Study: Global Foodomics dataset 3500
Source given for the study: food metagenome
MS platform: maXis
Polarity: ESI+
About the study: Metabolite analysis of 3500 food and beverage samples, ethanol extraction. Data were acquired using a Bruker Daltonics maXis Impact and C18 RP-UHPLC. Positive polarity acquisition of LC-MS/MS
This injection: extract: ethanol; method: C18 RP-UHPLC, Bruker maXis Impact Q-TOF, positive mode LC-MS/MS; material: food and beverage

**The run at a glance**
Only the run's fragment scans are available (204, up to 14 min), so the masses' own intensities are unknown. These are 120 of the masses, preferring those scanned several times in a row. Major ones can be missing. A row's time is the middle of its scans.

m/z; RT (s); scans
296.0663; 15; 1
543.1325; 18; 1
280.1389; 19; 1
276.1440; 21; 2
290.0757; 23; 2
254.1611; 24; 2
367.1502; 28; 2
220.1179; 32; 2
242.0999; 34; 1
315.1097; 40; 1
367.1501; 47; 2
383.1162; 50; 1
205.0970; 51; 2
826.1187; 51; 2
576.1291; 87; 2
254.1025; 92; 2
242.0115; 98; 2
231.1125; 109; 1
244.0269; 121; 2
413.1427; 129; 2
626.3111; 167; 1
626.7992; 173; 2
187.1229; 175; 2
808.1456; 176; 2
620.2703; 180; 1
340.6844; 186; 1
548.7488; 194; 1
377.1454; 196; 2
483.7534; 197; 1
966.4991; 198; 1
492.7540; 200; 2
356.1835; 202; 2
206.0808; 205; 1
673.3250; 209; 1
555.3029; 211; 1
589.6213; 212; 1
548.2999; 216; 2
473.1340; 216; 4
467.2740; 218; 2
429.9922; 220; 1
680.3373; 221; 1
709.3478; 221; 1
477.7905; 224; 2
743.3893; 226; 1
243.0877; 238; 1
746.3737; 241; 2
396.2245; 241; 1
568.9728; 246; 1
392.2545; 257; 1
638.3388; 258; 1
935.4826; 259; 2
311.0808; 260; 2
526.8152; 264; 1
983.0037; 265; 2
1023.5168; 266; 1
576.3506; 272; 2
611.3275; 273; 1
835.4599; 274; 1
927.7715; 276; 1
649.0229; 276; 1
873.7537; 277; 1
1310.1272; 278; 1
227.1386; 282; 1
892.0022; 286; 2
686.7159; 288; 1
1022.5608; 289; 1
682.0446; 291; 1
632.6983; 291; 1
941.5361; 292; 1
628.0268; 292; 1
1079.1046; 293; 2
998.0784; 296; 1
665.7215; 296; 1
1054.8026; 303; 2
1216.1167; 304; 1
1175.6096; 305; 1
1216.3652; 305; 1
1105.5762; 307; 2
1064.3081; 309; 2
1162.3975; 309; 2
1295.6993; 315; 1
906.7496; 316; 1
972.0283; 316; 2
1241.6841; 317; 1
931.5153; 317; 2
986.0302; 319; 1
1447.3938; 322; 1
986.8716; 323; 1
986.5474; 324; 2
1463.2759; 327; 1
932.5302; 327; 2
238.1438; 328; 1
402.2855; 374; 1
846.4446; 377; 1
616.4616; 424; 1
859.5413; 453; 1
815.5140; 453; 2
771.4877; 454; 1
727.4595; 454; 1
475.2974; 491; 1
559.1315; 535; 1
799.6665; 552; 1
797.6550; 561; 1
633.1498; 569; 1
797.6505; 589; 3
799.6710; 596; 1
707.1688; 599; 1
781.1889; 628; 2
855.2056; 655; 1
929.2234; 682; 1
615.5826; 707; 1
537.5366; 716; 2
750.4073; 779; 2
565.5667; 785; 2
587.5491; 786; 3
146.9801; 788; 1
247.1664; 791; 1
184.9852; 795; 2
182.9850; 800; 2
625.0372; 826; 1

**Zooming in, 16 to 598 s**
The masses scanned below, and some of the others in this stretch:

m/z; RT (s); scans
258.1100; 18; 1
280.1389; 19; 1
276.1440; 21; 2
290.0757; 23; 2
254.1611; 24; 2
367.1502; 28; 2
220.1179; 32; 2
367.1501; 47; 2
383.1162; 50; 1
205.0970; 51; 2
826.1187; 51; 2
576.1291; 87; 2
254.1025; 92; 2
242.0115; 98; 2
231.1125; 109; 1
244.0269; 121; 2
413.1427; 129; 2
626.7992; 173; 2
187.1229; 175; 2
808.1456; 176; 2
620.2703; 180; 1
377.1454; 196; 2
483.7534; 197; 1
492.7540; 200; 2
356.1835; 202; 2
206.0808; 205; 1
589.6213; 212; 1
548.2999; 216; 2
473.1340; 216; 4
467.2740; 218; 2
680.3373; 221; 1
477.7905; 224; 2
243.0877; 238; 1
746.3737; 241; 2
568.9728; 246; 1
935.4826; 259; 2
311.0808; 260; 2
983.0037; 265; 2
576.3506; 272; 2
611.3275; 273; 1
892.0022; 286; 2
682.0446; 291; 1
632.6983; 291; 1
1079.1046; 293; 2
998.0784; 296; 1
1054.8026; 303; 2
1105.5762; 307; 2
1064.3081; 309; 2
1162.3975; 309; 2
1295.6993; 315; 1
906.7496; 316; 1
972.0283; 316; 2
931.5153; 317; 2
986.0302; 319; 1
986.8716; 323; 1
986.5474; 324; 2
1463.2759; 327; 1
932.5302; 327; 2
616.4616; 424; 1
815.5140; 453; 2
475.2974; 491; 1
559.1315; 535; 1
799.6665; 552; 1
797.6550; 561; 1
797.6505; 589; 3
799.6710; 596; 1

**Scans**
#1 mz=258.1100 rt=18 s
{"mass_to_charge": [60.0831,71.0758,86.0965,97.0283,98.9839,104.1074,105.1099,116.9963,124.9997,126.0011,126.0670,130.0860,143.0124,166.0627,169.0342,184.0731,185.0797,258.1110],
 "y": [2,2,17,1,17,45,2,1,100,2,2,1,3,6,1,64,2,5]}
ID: C8H20NO6P, seen as [M+H]+. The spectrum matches Glycero-3-phosphocholine, C[N+](C)(C)CCOP(=O)([O-])OCC(O)CO (MSI level 2).
Peak formulas, by exact mass: 258.1110 precursor | 184.0731 C5H15NO4P+ phosphocholine head group | 166.0627 C5H13NO3P+ (piece *P(=O)([O-])OCC[N+](C)(C)C) | 124.9997 C2H6O4P+ | 104.1074 C5H14NO+ choline | 98.9839 H4O4P+ | 86.0965 C5H12N+

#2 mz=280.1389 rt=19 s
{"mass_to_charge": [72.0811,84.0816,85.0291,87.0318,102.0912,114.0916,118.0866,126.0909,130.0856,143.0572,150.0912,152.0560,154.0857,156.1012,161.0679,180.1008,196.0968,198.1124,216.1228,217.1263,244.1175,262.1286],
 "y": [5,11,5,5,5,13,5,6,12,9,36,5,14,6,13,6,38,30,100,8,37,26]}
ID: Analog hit: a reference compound | CC(C)(C)C(N)C(=O)OCC(=O)C(O)C(O)C(O)CO | [M+H]+ | delta -14.0157 | -CH2. (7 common, 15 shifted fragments) So [M+H]+ of C11H21NO7. The formula is firmer than the structure.
Peak formulas, by exact mass: 262.1286 C11H20NO6+ (H2O lost) | 244.1175 C11H18NO5+ (2 H2O lost) | 216.1228 C10H18NO4+ (CH2O2 + H2O lost) | 198.1124 C10H16NO3+ | 196.0968 C10H14NO3+ | 156.1012 C8H14NO2+ | 154.0857 C8H12NO2+ | 150.0912 C9H12NO+ | 130.0856 C6H12NO2+ | 118.0866 C5H12NO2+ | 114.0916 C6H12NO+ | 102.0912 C5H12NO+ | 85.0291 C4H5O2+ | 84.0816 C5H10N+ | 72.0811 C4H10N+

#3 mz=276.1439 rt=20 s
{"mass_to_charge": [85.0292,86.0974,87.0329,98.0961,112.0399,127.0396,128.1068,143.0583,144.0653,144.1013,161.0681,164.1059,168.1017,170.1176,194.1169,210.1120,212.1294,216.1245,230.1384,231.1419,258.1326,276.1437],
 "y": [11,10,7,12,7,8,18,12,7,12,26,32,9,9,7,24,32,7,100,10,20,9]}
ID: Ion formula C12H22NO6+; adduct and structure open. (p = 1.00). Class: Carboxylic acids and derivatives.
Peak formulas, by exact mass: 276.1437 precursor | 258.1326 C12H20NO5+ (H2O lost) | 230.1384 C11H20NO4+ (CH2O2 lost) | 210.1120 C11H16NO3+ | 194.1169 C11H16NO2+ | 170.1176 C9H16NO2+ | 168.1017 C9H14NO2+ | 164.1059 C10H14NO+ | 144.1013 C7H14NO2+ | 144.0653 C6H10NO3+ | 128.1068 C7H14NO+ | 127.0396 C6H7O3+ | 112.0399 C5H6NO2+ | 98.0961 C6H12N+ | 86.0974 C5H12N+ | 85.0292 C4H5O2+
Candidates for C12H23NO7 [M+H-H2O]+, with the chance of each: CC(C)CC(NCC(=O)C(O)C(O)C(O)CO)C(=O)O (0.18) | CC(C)CC(NC(C=O)C(O)C(O)C(O)CO)C(=O)O (0.16) | not listed (0.66)

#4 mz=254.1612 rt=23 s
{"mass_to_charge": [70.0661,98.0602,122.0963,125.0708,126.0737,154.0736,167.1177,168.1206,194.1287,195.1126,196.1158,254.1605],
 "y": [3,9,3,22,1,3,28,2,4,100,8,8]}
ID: [M+H]+ of C11H19N5O2; a weak lead is Verpacamide A, NC(N)=NCCCC1NC(=O)C2CCCN2C1=O or something close to it. (p = 0.68). Class: Carboxylic acids and derivatives.
Peak formulas, by exact mass: 254.1605 precursor | 195.1126 C10H15N2O2+ (CH5N3 lost) | 194.1287 C10H16N3O+ (CH4N2O lost) | 167.1177 C9H15N2O+ (C2H5N3O lost) | 125.0708 C6H9N2O+ | 98.0602 C5H8NO+

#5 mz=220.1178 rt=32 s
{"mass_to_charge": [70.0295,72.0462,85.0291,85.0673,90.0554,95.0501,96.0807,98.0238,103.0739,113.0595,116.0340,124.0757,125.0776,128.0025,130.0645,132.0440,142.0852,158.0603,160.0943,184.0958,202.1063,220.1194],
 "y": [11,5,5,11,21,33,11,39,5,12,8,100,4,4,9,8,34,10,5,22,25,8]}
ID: C9H17NO5, [M+H]+: pantothenic acid or an isomer (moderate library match). CC(C)(CO)C(O)C(=O)NCCC(=O)O. (Organic oxygen compounds / Organooxygen compounds).
Peak formulas, by exact mass: 220.1194 precursor | 202.1063 C9H16NO4+ (H2O lost) | 184.0958 C9H14NO3+ (2 H2O lost) | 142.0852 C7H12NO2+ (C2H6O3 lost) | 124.0757 C7H10NO+ | 116.0340 C4H6NO3+ | 113.0595 C6H9O2+ | 98.0238 C4H4NO2+ | 96.0807 C6H10N+ | 90.0554 C3H8NO2+ | 70.0295 C3H4NO+

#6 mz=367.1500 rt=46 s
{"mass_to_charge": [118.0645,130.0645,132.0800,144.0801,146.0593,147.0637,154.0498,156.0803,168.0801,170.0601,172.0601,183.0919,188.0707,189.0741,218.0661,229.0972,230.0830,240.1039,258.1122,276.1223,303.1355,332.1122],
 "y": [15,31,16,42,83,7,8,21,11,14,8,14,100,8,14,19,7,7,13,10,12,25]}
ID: Putatively 1-beta-D-Glucopyranosyl-L-tryptophan (C17H22N2O7, [M+H]+): NC(Cc1cn(C2OC(CO)C(O)C(O)C2O)c2ccccc12)C(=O)O No standard was run, so an isomer is possible. Belongs to Nucleoside and nucleotide analogues.
Peak formulas, by exact mass: 332.1122 C17H18NO6+ (H2O + NH3 lost) | 303.1355 C16H19N2O4+ (CH2O2 + H2O lost) | 276.1223 C15H18NO4+ (C2H5NO3 lost) | 258.1122 C15H16NO3+ | 229.0972 C13H13N2O2+ | 218.0661 C8H12NO6+ | 188.0707 C11H10NO2+ | 183.0919 C12H11N2+ | 172.0601 C7H10NO4+ | 170.0601 C11H8NO+ | 168.0801 C12H10N+ | 156.0803 C11H10N+ | 154.0498 C7H8NO3+ | 146.0593 C9H8NO+ | 144.0801 C10H10N+ | 132.0800 C9H10N+ | 130.0645 C9H8N+ indolylmethyl (quinolinium) | 118.0645 C8H8N+

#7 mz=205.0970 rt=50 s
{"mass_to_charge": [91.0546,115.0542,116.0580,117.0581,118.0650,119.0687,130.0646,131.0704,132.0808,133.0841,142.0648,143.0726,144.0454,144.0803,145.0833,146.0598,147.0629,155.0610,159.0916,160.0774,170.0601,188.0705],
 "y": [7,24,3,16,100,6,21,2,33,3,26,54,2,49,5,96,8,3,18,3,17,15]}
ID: Level 2: Tryptophan | C11H12N2O2 | [M+H]+ | NC(Cc1c[nH]c2ccccc12)C(=O)O No standard was run, so an isomer is possible.
Peak formulas, by exact mass: 188.0705 C11H10NO2+ (NH3 lost) | 170.0601 C11H8NO+ (H2O + NH3 lost) | 159.0916 C10H11N2+ tryptophan immonium | 146.0598 C9H8NO+ (C2H5NO lost) | 144.0803 C10H10N+ (CH3NO2 lost) | 143.0726 C10H9N+• | 142.0648 C10H8N+ (CH5NO2 lost) | 132.0808 C9H10N+ (piece *Cc1c[nH]c2ccccc12) | 130.0646 C9H8N+ indolylmethyl (quinolinium) | 118.0650 C8H8N+ (piece *c1c[nH]c2ccccc12) | 117.0581 C8H7N+• | 115.0542 C9H7+ (C2H6N2O2 lost) | 91.0546 C7H7+

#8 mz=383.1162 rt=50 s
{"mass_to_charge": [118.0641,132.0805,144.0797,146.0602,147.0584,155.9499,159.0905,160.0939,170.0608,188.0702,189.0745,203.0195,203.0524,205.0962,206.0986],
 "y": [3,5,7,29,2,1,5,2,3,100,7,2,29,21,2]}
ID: Best ion formula, uncertain: C12H24NaO12+. Another ion of the same compound would help confirm this. Some main peaks are unassigned, so the spectrum may be mixed.

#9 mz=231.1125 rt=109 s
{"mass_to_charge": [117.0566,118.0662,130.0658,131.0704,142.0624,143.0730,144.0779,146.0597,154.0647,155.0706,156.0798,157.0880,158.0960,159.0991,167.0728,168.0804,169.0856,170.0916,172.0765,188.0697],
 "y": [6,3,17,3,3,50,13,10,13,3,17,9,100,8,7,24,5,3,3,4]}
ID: C13H14N2O2, seen as [M+H]+. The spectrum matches Tetrahydroharman-3-carboxylic acid, c12[nH]c3ccccc3c1CC(C(=O)O)NC2C (MSI level 2). Regioisomers cannot be ruled out by MS2.
Peak formulas, by exact mass: 188.0697 C11H10NO2+ (C2H5N lost) | 168.0804 C12H10N+ (CH5NO2 lost) | 158.0960 C11H12N+ (C2H3NO2 lost) | 156.0798 C11H10N+ (C2H5NO2 lost) | 154.0647 C11H8N+ (C2H7NO2 lost) | 146.0597 C9H8NO+ (C4H7NO lost) | 143.0730 C10H9N+• | 130.0658 C9H8N+ indolylmethyl (quinolinium)

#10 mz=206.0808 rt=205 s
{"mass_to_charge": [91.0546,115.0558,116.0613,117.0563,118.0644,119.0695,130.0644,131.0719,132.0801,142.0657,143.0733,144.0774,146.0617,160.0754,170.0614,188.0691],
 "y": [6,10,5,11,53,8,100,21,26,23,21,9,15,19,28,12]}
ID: [M+H]+ of Indolelactic acid (C11H11NO3); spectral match. O=C(O)C(O)Cc1c[nH]c2ccccc12.
Peak formulas, by exact mass: 160.0754 C10H10NO+ (CH2O2 lost) | 143.0733 C10H9N+• | 142.0657 C10H8N+ (CH2O2 + H2O lost) | 132.0801 C9H10N+ (piece *Cc1c[nH]c2ccccc12) | 131.0719 C9H9N+• | 130.0644 C9H8N+ indolylmethyl (quinolinium) | 118.0644 C8H8N+ (piece *c1c[nH]c2ccccc12) | 117.0563 C8H7N+• | 91.0546 C7H7+

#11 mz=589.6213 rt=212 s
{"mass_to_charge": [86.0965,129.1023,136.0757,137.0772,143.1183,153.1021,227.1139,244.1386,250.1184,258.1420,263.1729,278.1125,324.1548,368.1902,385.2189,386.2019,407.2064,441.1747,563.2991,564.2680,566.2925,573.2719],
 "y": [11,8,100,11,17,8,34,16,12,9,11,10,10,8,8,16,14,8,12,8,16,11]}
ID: Small ions: 143.1183 C7H15N2O+, 129.1023 C6H13N2O+, 86.0965 C5H12N+.

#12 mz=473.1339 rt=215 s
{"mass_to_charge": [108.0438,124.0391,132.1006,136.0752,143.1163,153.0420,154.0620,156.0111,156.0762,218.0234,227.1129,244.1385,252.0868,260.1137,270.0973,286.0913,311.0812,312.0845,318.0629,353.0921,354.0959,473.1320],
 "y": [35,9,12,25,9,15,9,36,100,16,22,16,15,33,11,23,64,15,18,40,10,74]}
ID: C18H25N4O9S+; most likely C18H24N4O9S as [M+H]+. No structure assigned. (p = 0.97).
Peak formulas, by exact mass: 473.1320 precursor | 353.0921 C14H17N4O5S+ | 318.0629 C12H16NO7S+ | 311.0812 C12H15N4O4S+ | 286.0913 C12H16NO7+ | 270.0973 C12H16NO6+ | 260.1137 C11H18NO6+ | 252.0868 C12H14NO5+ | 156.0762 C6H10N3O2+ | 156.0111 C6H6NO2S+ | 153.0420 C7H7NO3+• | 136.0752 C8H10NO+ | 124.0391 C6H6NO2+ | 108.0438 C6H6NO+
Candidates for C18H24N4O9S [M+H]+, with the chance of each: COc1cc(NS(=O)(=O)c2ccc(NC3OC(CO)C(O)C(O)C3O)cc2)nc(OC)n1 (in silico) (0.16) | not listed (0.84)

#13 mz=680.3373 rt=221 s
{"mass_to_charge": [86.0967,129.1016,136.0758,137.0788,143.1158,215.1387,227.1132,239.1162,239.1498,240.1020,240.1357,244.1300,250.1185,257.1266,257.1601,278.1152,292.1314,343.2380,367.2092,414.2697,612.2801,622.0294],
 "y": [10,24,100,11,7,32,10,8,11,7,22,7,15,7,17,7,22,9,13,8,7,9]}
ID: Small ions: 136.0758 C8H10NO+, 86.0967 C5H12N+.

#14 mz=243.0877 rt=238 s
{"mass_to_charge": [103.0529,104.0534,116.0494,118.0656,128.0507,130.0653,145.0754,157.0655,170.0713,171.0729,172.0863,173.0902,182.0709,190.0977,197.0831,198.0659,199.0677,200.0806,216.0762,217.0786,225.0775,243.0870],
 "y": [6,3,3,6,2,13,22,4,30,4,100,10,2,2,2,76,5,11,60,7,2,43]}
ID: lumichrome, C12H10N4O2, [M+H]+, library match (level 2). SMILES c1(C)cc2nc3[nH]c(=O)[nH]c(=O)c3nc2cc1C.
Peak formulas, by exact mass: 243.0870 precursor | 216.0762 C11H10N3O2+ (HCN lost) | 200.0806 C11H10N3O+ (HNCO lost) | 198.0659 C11H8N3O+ (CH3NO lost) | 197.0831 C11H9N4+ (CH2O2 lost) | 182.0709 C11H8N3+ (CH3NO2 lost) | 172.0863 C10H10N3+ (C2HNO2 lost) | 170.0713 C10H8N3+ (C2H3NO2 lost) | 145.0754 C9H9N2+ (C3H2N2O2 lost) | 130.0653 C9H8N+ | 118.0656 C8H8N+

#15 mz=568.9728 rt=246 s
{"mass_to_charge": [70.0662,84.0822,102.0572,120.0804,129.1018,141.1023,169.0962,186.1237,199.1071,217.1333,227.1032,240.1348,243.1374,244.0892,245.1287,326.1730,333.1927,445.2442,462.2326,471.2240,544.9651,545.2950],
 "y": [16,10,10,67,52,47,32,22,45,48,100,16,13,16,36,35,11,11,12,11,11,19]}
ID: Small ions: 141.1023 C7H13N2O+, 120.0804 C8H10N+.

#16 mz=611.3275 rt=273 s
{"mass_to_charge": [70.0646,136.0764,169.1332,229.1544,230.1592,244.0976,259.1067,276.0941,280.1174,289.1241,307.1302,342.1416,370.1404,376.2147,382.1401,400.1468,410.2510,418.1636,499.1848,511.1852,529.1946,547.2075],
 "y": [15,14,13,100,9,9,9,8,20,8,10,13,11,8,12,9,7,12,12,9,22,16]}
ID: Small ions: 136.0764 C8H10NO+, 70.0646 C4H8N+.

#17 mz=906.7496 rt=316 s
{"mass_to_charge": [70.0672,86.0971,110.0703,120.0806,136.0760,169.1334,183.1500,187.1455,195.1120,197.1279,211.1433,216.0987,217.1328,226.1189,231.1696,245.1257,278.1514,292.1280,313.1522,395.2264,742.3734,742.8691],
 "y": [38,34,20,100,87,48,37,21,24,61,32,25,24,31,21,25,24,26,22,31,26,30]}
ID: Small ions: 136.0760 C8H10NO+, 120.0806 C8H10N+, 110.0703 C5H8N3+, 86.0971 C5H12N+.

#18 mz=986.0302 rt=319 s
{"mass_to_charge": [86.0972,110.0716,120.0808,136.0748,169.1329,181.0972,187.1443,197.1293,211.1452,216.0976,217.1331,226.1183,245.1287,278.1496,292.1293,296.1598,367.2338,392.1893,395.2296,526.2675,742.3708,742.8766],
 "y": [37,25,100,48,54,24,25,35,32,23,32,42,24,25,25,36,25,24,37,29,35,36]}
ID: Small ions: 120.0808 C8H10N+, 86.0972 C5H12N+.

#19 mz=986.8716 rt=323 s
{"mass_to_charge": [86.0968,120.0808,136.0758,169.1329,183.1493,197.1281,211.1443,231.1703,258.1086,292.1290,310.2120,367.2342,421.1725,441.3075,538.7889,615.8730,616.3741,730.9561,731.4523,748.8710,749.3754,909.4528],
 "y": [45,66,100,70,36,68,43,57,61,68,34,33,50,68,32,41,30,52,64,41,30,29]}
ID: Small ions: 136.0758 C8H10NO+, 120.0808 C8H10N+, 86.0968 C5H12N+.

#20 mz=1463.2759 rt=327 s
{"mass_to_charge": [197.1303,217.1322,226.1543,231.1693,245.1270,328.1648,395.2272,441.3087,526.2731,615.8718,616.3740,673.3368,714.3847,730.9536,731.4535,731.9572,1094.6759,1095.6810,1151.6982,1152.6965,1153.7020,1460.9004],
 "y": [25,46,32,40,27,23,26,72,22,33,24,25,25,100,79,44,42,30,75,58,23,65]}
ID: No confident match or formula.

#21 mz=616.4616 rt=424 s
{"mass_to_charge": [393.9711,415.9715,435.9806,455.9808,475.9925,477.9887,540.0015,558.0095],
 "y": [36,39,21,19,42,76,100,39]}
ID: Best ion formula, uncertain: C30H66NO11+. A better scan would help confirm this. Some main peaks are unassigned, so the spectrum may be mixed.

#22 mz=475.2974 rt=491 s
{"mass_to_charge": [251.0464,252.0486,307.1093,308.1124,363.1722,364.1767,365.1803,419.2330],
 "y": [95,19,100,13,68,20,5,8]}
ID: C28H44O4P+; most likely C28H43O4P as [M+H]+. No structure assigned. (p = 0.90). Class: Organic phosphoric acids and derivatives.
Peak formulas, by exact mass: 419.2330 C24H36O4P+ (C4H8 lost) | 363.1722 C20H28O4P+ | 307.1093 C16H20O4P+ | 251.0464 C12H12O4P+

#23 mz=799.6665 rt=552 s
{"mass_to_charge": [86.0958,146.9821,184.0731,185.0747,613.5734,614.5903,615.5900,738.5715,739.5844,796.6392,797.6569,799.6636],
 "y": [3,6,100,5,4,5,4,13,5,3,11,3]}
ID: Lipid SM 41:2;O2 (C46H91N2O6P, [M+H]+); chains and positions are not fixed. (p = 0.98).
Peak formulas, by exact mass: 184.0731 C5H15NO4P+

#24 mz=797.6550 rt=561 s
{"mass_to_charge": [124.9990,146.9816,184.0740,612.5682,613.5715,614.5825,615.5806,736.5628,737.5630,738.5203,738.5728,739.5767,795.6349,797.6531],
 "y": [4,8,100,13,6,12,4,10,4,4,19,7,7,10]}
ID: Best ion formula, uncertain: C44H91N2NaO6P+. (p = 0.52).
Peak formulas, by exact mass: 797.6531 precursor | 738.5728 C41H82NNaO6P+ (C3H9N lost) | 614.5825 C39H77NNaO2+ | 146.9816 C2H5NaO4P+

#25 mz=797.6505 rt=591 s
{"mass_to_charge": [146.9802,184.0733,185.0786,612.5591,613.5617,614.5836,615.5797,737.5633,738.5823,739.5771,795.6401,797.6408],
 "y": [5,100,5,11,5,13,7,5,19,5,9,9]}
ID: Best ion formula, uncertain: C44H91N2NaO6P+. (p = 0.52)

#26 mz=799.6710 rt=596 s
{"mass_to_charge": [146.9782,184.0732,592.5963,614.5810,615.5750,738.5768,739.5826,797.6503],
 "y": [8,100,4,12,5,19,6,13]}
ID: Lipid SM 41:2;O2 (C46H91N2O6P, [M+H]+); chains and positions are not fixed. (p = 0.96).
Peak formulas, by exact mass: 184.0732 C5H15NO4P+

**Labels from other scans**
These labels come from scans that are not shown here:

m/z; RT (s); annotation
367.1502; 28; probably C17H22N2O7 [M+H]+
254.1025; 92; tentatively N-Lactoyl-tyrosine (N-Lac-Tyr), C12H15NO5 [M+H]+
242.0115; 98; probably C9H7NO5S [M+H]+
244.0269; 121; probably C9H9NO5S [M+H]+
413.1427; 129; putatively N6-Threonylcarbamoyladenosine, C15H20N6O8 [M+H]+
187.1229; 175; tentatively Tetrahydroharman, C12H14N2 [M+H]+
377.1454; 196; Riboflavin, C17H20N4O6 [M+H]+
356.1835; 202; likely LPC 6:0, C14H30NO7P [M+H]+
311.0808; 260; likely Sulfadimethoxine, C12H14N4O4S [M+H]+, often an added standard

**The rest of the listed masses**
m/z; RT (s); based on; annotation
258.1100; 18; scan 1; putatively Glycero-3-phosphocholine, C8H20NO6P [M+H]+
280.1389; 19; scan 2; probably C11H21NO7 [M+H]+
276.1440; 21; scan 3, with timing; C12H22NO6+, though it may just be [M+Na]+ of the molecule that gives 254.1611 (tentatively Verpacamide A or an isomer)
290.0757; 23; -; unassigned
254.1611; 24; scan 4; tentatively Verpacamide A or an isomer, C11H19N5O2 [M+H]+
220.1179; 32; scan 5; tentatively pantothenic acid or an isomer, C9H17NO5 [M+H]+
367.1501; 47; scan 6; putatively 1-beta-D-Glucopyranosyl-L-tryptophan, C17H22N2O7 [M+H]+
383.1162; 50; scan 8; tentatively C12H24NaO12+ (the spectrum may be mixed)
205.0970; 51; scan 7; putatively Tryptophan, C11H12N2O2 [M+H]+
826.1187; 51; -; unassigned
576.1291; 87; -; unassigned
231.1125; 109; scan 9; putatively Tetrahydroharman-3-carboxylic acid, C13H14N2O2 [M+H]+
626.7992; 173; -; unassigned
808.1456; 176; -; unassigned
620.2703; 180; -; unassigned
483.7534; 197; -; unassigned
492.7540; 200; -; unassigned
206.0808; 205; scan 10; putatively Indolelactic acid, C11H11NO3 [M+H]+
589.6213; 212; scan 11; unassigned
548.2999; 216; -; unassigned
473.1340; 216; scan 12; probably C18H24N4O9S [M+H]+
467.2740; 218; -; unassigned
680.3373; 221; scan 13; unassigned
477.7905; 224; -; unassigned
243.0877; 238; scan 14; putatively lumichrome, C12H10N4O2 [M+H]+
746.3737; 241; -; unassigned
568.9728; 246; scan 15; unassigned
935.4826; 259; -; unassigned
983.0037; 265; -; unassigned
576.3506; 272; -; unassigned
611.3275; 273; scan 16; unassigned
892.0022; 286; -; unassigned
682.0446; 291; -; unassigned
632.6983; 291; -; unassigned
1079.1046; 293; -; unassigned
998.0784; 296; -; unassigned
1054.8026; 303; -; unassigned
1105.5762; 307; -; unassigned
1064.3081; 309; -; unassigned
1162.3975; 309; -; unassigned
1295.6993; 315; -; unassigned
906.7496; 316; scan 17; unassigned
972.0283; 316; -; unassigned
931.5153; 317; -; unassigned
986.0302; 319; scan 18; unassigned
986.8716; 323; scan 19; unassigned
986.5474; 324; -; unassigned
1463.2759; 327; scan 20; unassigned
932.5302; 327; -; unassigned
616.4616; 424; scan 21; tentatively C30H66NO11+ (the spectrum may be mixed)
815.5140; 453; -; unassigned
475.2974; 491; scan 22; probably C28H43O4P [M+H]+
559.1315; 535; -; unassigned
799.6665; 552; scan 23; SM 41:2;O2, C46H91N2O6P [M+H]+
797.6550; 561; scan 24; tentatively C44H91N2NaO6P+
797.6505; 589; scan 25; tentatively C44H91N2NaO6P+
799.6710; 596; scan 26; SM 41:2;O2, C46H91N2O6P [M+H]+